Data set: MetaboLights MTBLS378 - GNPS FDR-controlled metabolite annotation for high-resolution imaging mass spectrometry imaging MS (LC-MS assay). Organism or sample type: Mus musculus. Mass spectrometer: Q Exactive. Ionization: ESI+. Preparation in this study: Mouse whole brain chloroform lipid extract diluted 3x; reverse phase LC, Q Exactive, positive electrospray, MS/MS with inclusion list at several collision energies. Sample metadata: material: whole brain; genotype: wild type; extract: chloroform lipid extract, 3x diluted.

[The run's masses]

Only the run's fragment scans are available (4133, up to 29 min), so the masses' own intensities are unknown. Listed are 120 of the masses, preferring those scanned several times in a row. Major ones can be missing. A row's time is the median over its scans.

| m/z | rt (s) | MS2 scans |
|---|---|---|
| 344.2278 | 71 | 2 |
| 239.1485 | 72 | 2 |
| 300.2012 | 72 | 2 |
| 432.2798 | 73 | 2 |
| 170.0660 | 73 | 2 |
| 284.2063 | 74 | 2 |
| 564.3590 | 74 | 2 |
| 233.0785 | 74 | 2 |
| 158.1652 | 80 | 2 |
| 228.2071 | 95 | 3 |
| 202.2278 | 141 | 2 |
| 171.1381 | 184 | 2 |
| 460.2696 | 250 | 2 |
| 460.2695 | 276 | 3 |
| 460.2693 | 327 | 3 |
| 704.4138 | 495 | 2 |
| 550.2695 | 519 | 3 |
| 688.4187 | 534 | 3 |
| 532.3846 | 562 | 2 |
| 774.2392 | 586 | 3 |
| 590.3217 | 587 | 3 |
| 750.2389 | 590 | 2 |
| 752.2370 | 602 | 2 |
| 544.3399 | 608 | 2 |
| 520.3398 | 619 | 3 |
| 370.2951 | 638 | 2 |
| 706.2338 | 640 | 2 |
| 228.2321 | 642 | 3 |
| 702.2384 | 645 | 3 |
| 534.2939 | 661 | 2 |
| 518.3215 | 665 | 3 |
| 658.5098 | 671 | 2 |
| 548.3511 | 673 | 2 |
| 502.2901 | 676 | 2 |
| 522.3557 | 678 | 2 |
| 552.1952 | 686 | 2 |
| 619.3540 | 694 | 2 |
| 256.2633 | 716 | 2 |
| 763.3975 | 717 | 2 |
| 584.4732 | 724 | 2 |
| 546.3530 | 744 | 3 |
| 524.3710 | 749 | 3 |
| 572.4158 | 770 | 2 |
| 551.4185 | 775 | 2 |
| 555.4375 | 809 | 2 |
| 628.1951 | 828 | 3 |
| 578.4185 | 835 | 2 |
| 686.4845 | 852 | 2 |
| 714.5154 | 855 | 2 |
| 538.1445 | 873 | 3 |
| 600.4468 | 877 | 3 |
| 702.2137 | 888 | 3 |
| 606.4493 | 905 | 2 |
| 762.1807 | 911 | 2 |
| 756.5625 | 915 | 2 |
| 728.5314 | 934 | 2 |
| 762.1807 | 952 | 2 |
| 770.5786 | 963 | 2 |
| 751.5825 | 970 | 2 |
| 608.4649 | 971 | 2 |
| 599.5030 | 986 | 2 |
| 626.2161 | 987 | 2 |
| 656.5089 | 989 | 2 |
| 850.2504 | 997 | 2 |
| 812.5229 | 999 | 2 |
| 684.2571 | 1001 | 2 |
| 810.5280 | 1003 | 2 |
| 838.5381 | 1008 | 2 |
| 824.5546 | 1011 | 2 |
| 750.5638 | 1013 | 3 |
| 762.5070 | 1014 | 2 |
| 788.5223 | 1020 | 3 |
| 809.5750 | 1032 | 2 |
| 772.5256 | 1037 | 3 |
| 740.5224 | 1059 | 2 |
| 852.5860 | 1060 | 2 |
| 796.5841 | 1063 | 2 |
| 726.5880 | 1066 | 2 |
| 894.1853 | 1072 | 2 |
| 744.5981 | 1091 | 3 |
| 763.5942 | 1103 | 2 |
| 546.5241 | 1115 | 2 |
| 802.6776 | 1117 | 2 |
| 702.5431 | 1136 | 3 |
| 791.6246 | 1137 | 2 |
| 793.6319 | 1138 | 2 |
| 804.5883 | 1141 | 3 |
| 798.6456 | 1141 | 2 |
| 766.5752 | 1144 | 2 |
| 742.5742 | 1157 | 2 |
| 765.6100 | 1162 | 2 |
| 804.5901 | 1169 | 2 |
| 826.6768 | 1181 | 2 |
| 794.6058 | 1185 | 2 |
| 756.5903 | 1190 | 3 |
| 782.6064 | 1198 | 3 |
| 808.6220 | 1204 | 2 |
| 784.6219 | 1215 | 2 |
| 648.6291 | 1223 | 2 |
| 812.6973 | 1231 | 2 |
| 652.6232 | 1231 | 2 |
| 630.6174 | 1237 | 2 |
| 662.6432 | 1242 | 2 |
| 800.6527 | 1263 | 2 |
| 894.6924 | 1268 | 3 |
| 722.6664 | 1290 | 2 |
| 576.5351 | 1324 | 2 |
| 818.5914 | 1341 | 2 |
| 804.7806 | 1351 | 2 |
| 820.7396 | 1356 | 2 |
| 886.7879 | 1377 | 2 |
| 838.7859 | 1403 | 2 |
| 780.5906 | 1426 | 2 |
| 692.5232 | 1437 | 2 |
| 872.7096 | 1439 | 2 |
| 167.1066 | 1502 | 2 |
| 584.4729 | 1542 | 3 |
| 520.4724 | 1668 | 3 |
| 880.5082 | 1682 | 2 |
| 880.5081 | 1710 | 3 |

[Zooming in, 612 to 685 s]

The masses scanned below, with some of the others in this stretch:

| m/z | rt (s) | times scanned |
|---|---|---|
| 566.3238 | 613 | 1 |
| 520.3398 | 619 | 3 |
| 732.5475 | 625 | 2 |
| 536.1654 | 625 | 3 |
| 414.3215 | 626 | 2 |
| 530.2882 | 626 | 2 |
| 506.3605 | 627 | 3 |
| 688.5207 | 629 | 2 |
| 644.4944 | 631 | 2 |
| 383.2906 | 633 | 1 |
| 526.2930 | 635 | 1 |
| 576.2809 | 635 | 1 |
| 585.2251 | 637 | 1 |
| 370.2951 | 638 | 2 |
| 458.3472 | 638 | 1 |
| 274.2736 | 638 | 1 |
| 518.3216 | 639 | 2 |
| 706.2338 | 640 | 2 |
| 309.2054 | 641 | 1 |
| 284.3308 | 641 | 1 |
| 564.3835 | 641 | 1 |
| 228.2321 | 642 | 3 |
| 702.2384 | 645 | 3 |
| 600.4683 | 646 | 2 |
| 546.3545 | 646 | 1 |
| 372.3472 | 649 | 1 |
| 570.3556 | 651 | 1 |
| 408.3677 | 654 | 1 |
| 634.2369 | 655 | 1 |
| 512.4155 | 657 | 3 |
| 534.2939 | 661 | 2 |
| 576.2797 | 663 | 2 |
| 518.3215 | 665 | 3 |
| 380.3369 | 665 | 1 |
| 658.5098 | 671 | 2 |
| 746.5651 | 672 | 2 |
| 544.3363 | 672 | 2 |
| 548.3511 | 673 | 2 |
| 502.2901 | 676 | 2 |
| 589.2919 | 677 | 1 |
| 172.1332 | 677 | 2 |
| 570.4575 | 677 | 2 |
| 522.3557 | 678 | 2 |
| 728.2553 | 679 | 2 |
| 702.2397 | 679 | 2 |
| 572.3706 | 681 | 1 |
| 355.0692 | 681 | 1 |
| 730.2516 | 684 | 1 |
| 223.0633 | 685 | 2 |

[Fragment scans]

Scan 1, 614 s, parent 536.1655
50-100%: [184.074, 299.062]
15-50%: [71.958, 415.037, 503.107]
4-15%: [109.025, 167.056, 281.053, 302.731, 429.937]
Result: Likely siloxane background ion.

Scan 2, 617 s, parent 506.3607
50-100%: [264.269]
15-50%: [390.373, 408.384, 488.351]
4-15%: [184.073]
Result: [M+H]+ of CerP 26:1;O2, C26H52NO6P.
Assigned peaks:
- 488.351: C26H51NO5P+ (H2O lost)
- 408.384: C26H50NO2+ (H3PO4 lost)
- 264.269: C18H34N+

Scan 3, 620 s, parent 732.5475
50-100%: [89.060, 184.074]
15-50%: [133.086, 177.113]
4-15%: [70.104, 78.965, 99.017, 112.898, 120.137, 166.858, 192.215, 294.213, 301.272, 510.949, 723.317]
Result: Fragments with one fitting formula: 133.086 C6H13O3+, 89.060 C4H9O2+. Often a marker: 133.086 (polyethylene glycol unit), 89.060 (polyethylene glycol unit); isomers are possible. No formula scored well. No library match.

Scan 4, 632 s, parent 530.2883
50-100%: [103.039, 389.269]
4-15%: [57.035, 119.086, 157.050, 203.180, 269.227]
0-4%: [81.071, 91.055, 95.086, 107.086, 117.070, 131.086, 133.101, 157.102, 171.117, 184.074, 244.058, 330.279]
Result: The ion is C26H45NO8P+. Class: Glycerophospholipids.
Assigned peaks:
- 389.269: C24H37O4+ (C2H8NO4P lost)
- 269.227: C20H29+
- 203.180: C15H23+
- 157.050: C7H9O4+
- 119.086: C9H11+
- 103.039: C4H7O3+
- 57.035: C3H5O+

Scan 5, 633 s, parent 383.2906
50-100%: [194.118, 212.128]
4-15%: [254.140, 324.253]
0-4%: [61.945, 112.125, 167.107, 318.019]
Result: The ion is C21H39N2O4+.
Assigned peaks:
- 324.253: C19H34NO3+ (C2H5NO lost)
- 212.128: C11H18NO3+ (C10H21NO lost)
- 194.118: C11H16NO2+ (C10H23NO2 lost)

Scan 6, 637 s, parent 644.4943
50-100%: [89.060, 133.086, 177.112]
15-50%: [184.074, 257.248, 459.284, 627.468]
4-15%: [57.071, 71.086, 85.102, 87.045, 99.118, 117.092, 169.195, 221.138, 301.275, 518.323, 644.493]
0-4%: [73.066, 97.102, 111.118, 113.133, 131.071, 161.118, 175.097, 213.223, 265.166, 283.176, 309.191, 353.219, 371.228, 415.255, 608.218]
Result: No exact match. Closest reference: Polidocanol, CCCCCCCCCCCCOCCOCCOCCOCCOCCOCCOCCOCCOCCO ([M+NH4]+ 600.4681), shifted by +44.0262 (+C2H4O). That gives C32H66O11 ([M+NH4]+). The scaffold is a hypothesis.
Assigned peaks:
- 644.493: precursor
- 627.468: C32H67O11+ (NH3 lost)
- 415.255: C18H39O10+
- 371.228: C16H35O9+
- 353.219: C16H33O8+
- 309.191: C14H29O7+
- 301.275: C18H37O3+
- 283.176: C12H27O7+
- 257.248: C16H33O2+
- 221.138: C10H21O5+
- 177.112: C8H17O4+
- 175.097: C8H15O4+
- 169.195: C12H25+
- 133.086: C6H13O3+
- 131.071: C6H11O3+
- 117.092: C6H13O2+
- 113.133: C8H17+
- 111.118: C8H15+
- 99.118: C7H15+
- 97.102: C7H13+
- 89.060: C4H9O2+
- 87.045: C4H7O2+
- 85.102: C6H13+
- 73.066: C4H9O+
- 71.086: C5H11+
- 57.071: C4H9+

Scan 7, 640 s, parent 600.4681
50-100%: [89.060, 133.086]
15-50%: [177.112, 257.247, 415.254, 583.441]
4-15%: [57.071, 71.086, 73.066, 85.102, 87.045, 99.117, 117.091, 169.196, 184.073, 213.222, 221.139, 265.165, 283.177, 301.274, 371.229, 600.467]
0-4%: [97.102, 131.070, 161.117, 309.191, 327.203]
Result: [M+NH4]+, C30H62O10, CCCCCCCCCCCCOCCOCCOCCOCCOCCOCCOCCOCCOCCO, Polidocanol [level 2] Chain isomers are possible. Class: Organic oxygen compounds / Organooxygen compounds.
Assigned peaks:
- 600.467: precursor
- 583.441: C30H63O10+ (NH3 lost)
- 415.254: C18H39O10+ (C12H27N lost)
- 371.229: C16H35O9+
- 309.191: C14H29O7+
- 301.274: C18H37O3+
- 265.165: C12H25O6+
- 257.247: C16H33O2+
- 221.139: C10H21O5+
- 213.222: C14H29O+
- 177.112: C8H17O4+
- 169.196: C12H25+
- 161.117: C8H17O3+
- 133.086: C6H13O3+
- 131.070: C6H11O3+
- 117.091: C6H13O2+
- 99.117: C7H15+
- 97.102: C7H13+
- 89.060: C4H9O2+
- 87.045: C4H7O2+
- 85.102: C6H13+
- 73.066: C4H9O+
- 71.086: C5H11+
- 57.071: C4H9+

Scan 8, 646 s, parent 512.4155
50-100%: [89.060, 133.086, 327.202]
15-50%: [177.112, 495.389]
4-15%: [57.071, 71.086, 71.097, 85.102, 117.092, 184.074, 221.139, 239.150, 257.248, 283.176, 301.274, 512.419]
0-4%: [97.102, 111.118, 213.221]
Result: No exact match. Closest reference: Polidocanol, CCCCCCCCCCCCOCCOCCOCCOCCOCCOCCOCCOCCOCCO ([M+NH4]+ 600.4681), shifted by -88.0524 (-C4H8O2). Ion C26H58NO8+, neutral C26H54O8. The link is tentative.
Assigned peaks:
- 512.419: precursor
- 495.389: C26H55O8+ (NH3 lost)
- 327.202: C14H31O8+ (C12H27N lost)
- 283.176: C12H27O7+
- 257.248: C16H33O2+
- 239.150: C10H23O6+
- 221.139: C10H21O5+
- 213.221: C14H29O+
- 177.112: C8H17O4+
- 133.086: C6H13O3+
- 117.092: C6H13O2+
- 111.118: C8H15+
- 97.102: C7H13+
- 89.060: C4H9O2+
- 85.102: C6H13+
- 71.086: C5H11+
- 57.071: C4H9+

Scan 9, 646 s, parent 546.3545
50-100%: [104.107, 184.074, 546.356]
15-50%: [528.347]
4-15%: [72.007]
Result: Lipid: LPC 20:3 (C28H52NO7P, [M+H]+).
Assigned peaks:
- 546.356: precursor
- 528.347: C28H51NO6P+ (H2O lost)
- 104.107: C5H14NO+
- 72.007: C2H2NO2+

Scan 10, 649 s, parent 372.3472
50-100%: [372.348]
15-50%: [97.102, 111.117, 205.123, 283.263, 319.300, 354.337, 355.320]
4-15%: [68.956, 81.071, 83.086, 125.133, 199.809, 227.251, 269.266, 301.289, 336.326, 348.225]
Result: The ion is C22H46NO3+.
Structure candidates for C22H42O3 [M+NH4]+, most likely first:
- 6-heptadecyl-4-hydroxyoxan-2-one, CCCCCCCCCCCCCCCCCC1CC(O)CC(=O)O1 (0.13)
- none of these (0.87)
Assigned peaks:
- 372.348: precursor
- 355.320: C22H43O3+ (NH3 lost)
- 354.337: C22H44NO2+ (H2O lost)
- 336.326: C22H42NO+ (2 H2O lost)
- 319.300: C22H39O+ (2 H2O + NH3 lost)
- 301.289: C22H37+
- 283.263: C18H35O2+ (C4H11NO lost)
- 125.133: C9H17+
- 111.117: C8H15+
- 97.102: C7H13+
- 83.086: C6H11+
- 81.071: C6H9+

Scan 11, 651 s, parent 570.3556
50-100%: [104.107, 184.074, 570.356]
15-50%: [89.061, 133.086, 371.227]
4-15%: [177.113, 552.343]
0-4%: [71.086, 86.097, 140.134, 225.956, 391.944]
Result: lysophosphatidylcholine; LPC 22:5; C30H52NO7P; [M+H]+.
Assigned peaks:
- 570.356: precursor
- 552.343: C30H51NO6P+ (H2O lost)
- 104.107: C5H14NO+

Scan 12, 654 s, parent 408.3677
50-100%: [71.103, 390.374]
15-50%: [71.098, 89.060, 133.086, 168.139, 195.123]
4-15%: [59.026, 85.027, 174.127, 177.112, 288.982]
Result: Fragments with one fitting formula: 168.139 C10H18NO+, 133.086 C6H13O3+, 89.060 C4H9O2+. Often a marker: 133.086 (polyethylene glycol unit), 89.060 (polyethylene glycol unit); isomers are possible. No formula scored well. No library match.

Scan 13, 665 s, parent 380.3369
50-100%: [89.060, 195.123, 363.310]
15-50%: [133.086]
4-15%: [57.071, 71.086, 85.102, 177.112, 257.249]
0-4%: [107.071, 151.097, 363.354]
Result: [M+NH4]+ of C20H42O5: 3,6,9,12-Tetraoxatetracosan-1-ol, CCCCCCCCCCCCOCCOCCOCCOCCO, or an isomer much like it. Class: Organooxygen compounds.
Structure candidates for C20H42O5 [M+NH4]+, most likely first:
- 3,6,9,12-Tetraoxatetracosan-1-ol, CCCCCCCCCCCCOCCOCCOCCOCCO (0.47)
- 2-[2-[2-[2-(3-methylundecoxy)ethoxy]ethoxy]ethoxy]ethanol, CCCCCCCCC(C)CCOCCOCCOCCOCCO (0.04)
- none of these (0.49)
Assigned peaks:
- 363.310: C20H43O5+ (NH3 lost)
- 195.123: C8H19O5+ (C12H27N lost)
- 85.102: C6H13+
- 71.086: C5H11+
- 57.071: C4H9+

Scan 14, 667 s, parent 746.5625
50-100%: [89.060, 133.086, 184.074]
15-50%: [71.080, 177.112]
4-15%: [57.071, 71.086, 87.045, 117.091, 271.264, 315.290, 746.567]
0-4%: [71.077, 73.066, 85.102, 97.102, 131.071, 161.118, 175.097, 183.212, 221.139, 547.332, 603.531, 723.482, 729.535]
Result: Fragments with one fitting formula: 133.086 C6H13O3+, 117.091 C6H13O2+, 89.060 C4H9O2+. Often a marker: 133.086 (polyethylene glycol unit), 89.060 (polyethylene glycol unit); isomers are possible. No formula scored well. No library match.

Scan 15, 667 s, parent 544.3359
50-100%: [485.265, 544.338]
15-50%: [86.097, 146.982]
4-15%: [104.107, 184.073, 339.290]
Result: C26H52NNaO7P+; most likely C26H52NO7P as [M+Na]+. No structure assigned. Class: Glycerophospholipids.
Assigned peaks:
- 544.338: precursor
- 485.265: C23H43NaO7P+ (C3H9N lost)
- 339.290: C21H39O3+
- 146.982: C2H5NaO4P+
- 104.107: C5H14NO+
- 86.097: C5H12N+

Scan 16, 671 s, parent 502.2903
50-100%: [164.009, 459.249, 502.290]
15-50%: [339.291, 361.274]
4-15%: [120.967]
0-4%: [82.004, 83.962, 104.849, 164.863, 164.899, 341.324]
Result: C23H46NNaO7P+; most likely C23H46NO7P as [M+Na]+. No structure assigned. Class: Glycerophospholipids.
Assigned peaks:
- 502.290: precursor
- 459.249: C21H41NaO7P+ (C2H5N lost)
- 339.291: C21H39O3+ (C2H7NNaO4P lost)
- 164.009: C2H8NNaO4P+

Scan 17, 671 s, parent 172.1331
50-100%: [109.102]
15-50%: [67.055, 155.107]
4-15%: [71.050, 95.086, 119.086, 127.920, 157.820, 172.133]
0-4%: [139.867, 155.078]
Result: The ion is C9H18NO2+. Class: Lactones.
Assigned peaks:
- 172.133: precursor
- 155.107: C9H15O2+ (NH3 lost)
- 119.086: C9H11+ (2 H2O + NH3 lost)
- 109.102: C8H13+ (CH5NO2 lost)
- 95.086: C7H11+ (C2H7NO2 lost)
- 71.050: C4H7O+ (C5H11NO lost)
- 67.055: C5H7+ (C4H11NO2 lost)

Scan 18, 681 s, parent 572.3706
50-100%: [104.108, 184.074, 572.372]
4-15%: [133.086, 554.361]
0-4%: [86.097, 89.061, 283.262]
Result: Fragments are those of a lysophosphatidylcholine. Mass fits LPC 22:4, C30H54NO7P, as [M+H]+.
Assigned peaks:
- 572.372: precursor
- 554.361: C30H53NO6P+ (H2O lost)
- 104.108: C5H14NO+

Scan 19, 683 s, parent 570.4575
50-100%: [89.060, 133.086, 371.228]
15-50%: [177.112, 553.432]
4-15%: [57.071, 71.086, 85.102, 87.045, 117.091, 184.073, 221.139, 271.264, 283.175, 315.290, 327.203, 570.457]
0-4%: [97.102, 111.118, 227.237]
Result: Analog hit: Polidocanol | CCCCCCCCCCCCOCCOCCOCCOCCOCCOCCOCCOCCOCCO | [M+NH4]+ | delta -30.0106 | -CH2O. Formula C29H60O9, [M+NH4]+. The scaffold is a hypothesis.
Assigned peaks:
- 570.457: precursor
- 553.432: C29H61O9+ (NH3 lost)
- 371.228: C16H35O9+ (C13H29N lost)
- 327.203: C14H31O8+
- 283.175: C12H27O7+
- 271.264: C17H35O2+
- 227.237: C15H31O+
- 221.139: C10H21O5+
- 177.112: C8H17O4+
- 133.086: C6H13O3+
- 117.091: C6H13O2+
- 111.118: C8H15+
- 97.102: C7H13+
- 89.060: C4H9O2+
- 87.045: C4H7O2+
- 85.102: C6H13+
- 71.086: C5H11+
- 57.071: C4H9+

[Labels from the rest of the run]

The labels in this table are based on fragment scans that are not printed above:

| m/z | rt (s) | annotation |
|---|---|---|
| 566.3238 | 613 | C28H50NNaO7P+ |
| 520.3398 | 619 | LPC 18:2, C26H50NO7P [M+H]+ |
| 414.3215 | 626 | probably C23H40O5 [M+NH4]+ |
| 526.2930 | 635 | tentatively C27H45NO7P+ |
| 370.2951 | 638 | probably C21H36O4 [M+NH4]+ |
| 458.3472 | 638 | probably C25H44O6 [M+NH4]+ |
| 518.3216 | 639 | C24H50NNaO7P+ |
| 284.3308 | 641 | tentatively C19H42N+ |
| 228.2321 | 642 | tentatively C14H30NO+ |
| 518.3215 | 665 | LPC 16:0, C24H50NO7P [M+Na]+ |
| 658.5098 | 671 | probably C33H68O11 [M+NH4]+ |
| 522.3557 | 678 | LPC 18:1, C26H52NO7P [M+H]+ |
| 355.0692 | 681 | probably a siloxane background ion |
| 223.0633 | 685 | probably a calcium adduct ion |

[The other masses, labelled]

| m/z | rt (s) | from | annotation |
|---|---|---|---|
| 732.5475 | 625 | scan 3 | no label |
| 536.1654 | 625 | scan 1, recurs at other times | probably a siloxane background ion (perhaps background, or a peak's tail) |
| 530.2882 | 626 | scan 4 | C26H45NO8P+ |
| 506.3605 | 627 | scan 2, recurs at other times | CerP 26:1;O2, C26H52NO6P [M+H]+ (perhaps background, or a peak's tail) |
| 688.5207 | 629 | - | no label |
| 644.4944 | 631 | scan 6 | probably C32H66O11 [M+NH4]+ |
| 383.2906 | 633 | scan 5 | C21H39N2O4+ |
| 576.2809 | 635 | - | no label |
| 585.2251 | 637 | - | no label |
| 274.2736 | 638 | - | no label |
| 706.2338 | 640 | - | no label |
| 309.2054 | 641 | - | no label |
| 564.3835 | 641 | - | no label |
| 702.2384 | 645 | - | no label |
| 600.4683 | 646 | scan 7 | putatively Polidocanol or an isomer, C30H62O10 [M+NH4]+, usually a lab contaminant |
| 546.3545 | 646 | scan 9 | LPC 20:3, C28H52NO7P [M+H]+ |
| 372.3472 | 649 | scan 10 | C22H46NO3+ |
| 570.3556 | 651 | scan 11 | LPC 22:5, C30H52NO7P [M+H]+ |
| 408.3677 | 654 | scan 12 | no label |
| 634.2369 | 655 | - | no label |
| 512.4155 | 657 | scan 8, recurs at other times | probably C26H54O8 [M+NH4]+ (perhaps background, or a peak's tail) |
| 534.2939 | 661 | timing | probably [M+K]+ of the molecule that gives 518.3215 (LPC 16:0) |
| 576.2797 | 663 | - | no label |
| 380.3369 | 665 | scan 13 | 3,6,9,12-Tetraoxatetracosan-1-ol or an isomer, C20H42O5 [M+NH4]+, usually a lab contaminant |
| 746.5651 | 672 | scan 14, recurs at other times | no label (perhaps background, or a peak's tail) |
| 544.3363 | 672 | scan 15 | probably C26H52NO7P [M+Na]+ |
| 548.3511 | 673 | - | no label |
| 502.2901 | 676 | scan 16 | probably C23H46NO7P [M+Na]+ |
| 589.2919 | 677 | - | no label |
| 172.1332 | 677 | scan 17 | C9H18NO2+ |
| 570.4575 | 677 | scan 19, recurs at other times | probably C29H60O9 [M+NH4]+ (perhaps background, or a peak's tail) |
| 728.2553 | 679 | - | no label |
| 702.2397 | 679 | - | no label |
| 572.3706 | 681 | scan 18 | LPC 22:4, C30H54NO7P [M+H]+ |
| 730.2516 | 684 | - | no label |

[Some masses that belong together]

- At 665 s, 2 masses probably come from one molecule, LPC 16:0 (C24H50NO7P): 518.3215 [M+Na]+ and 534.2939 [M+K]+.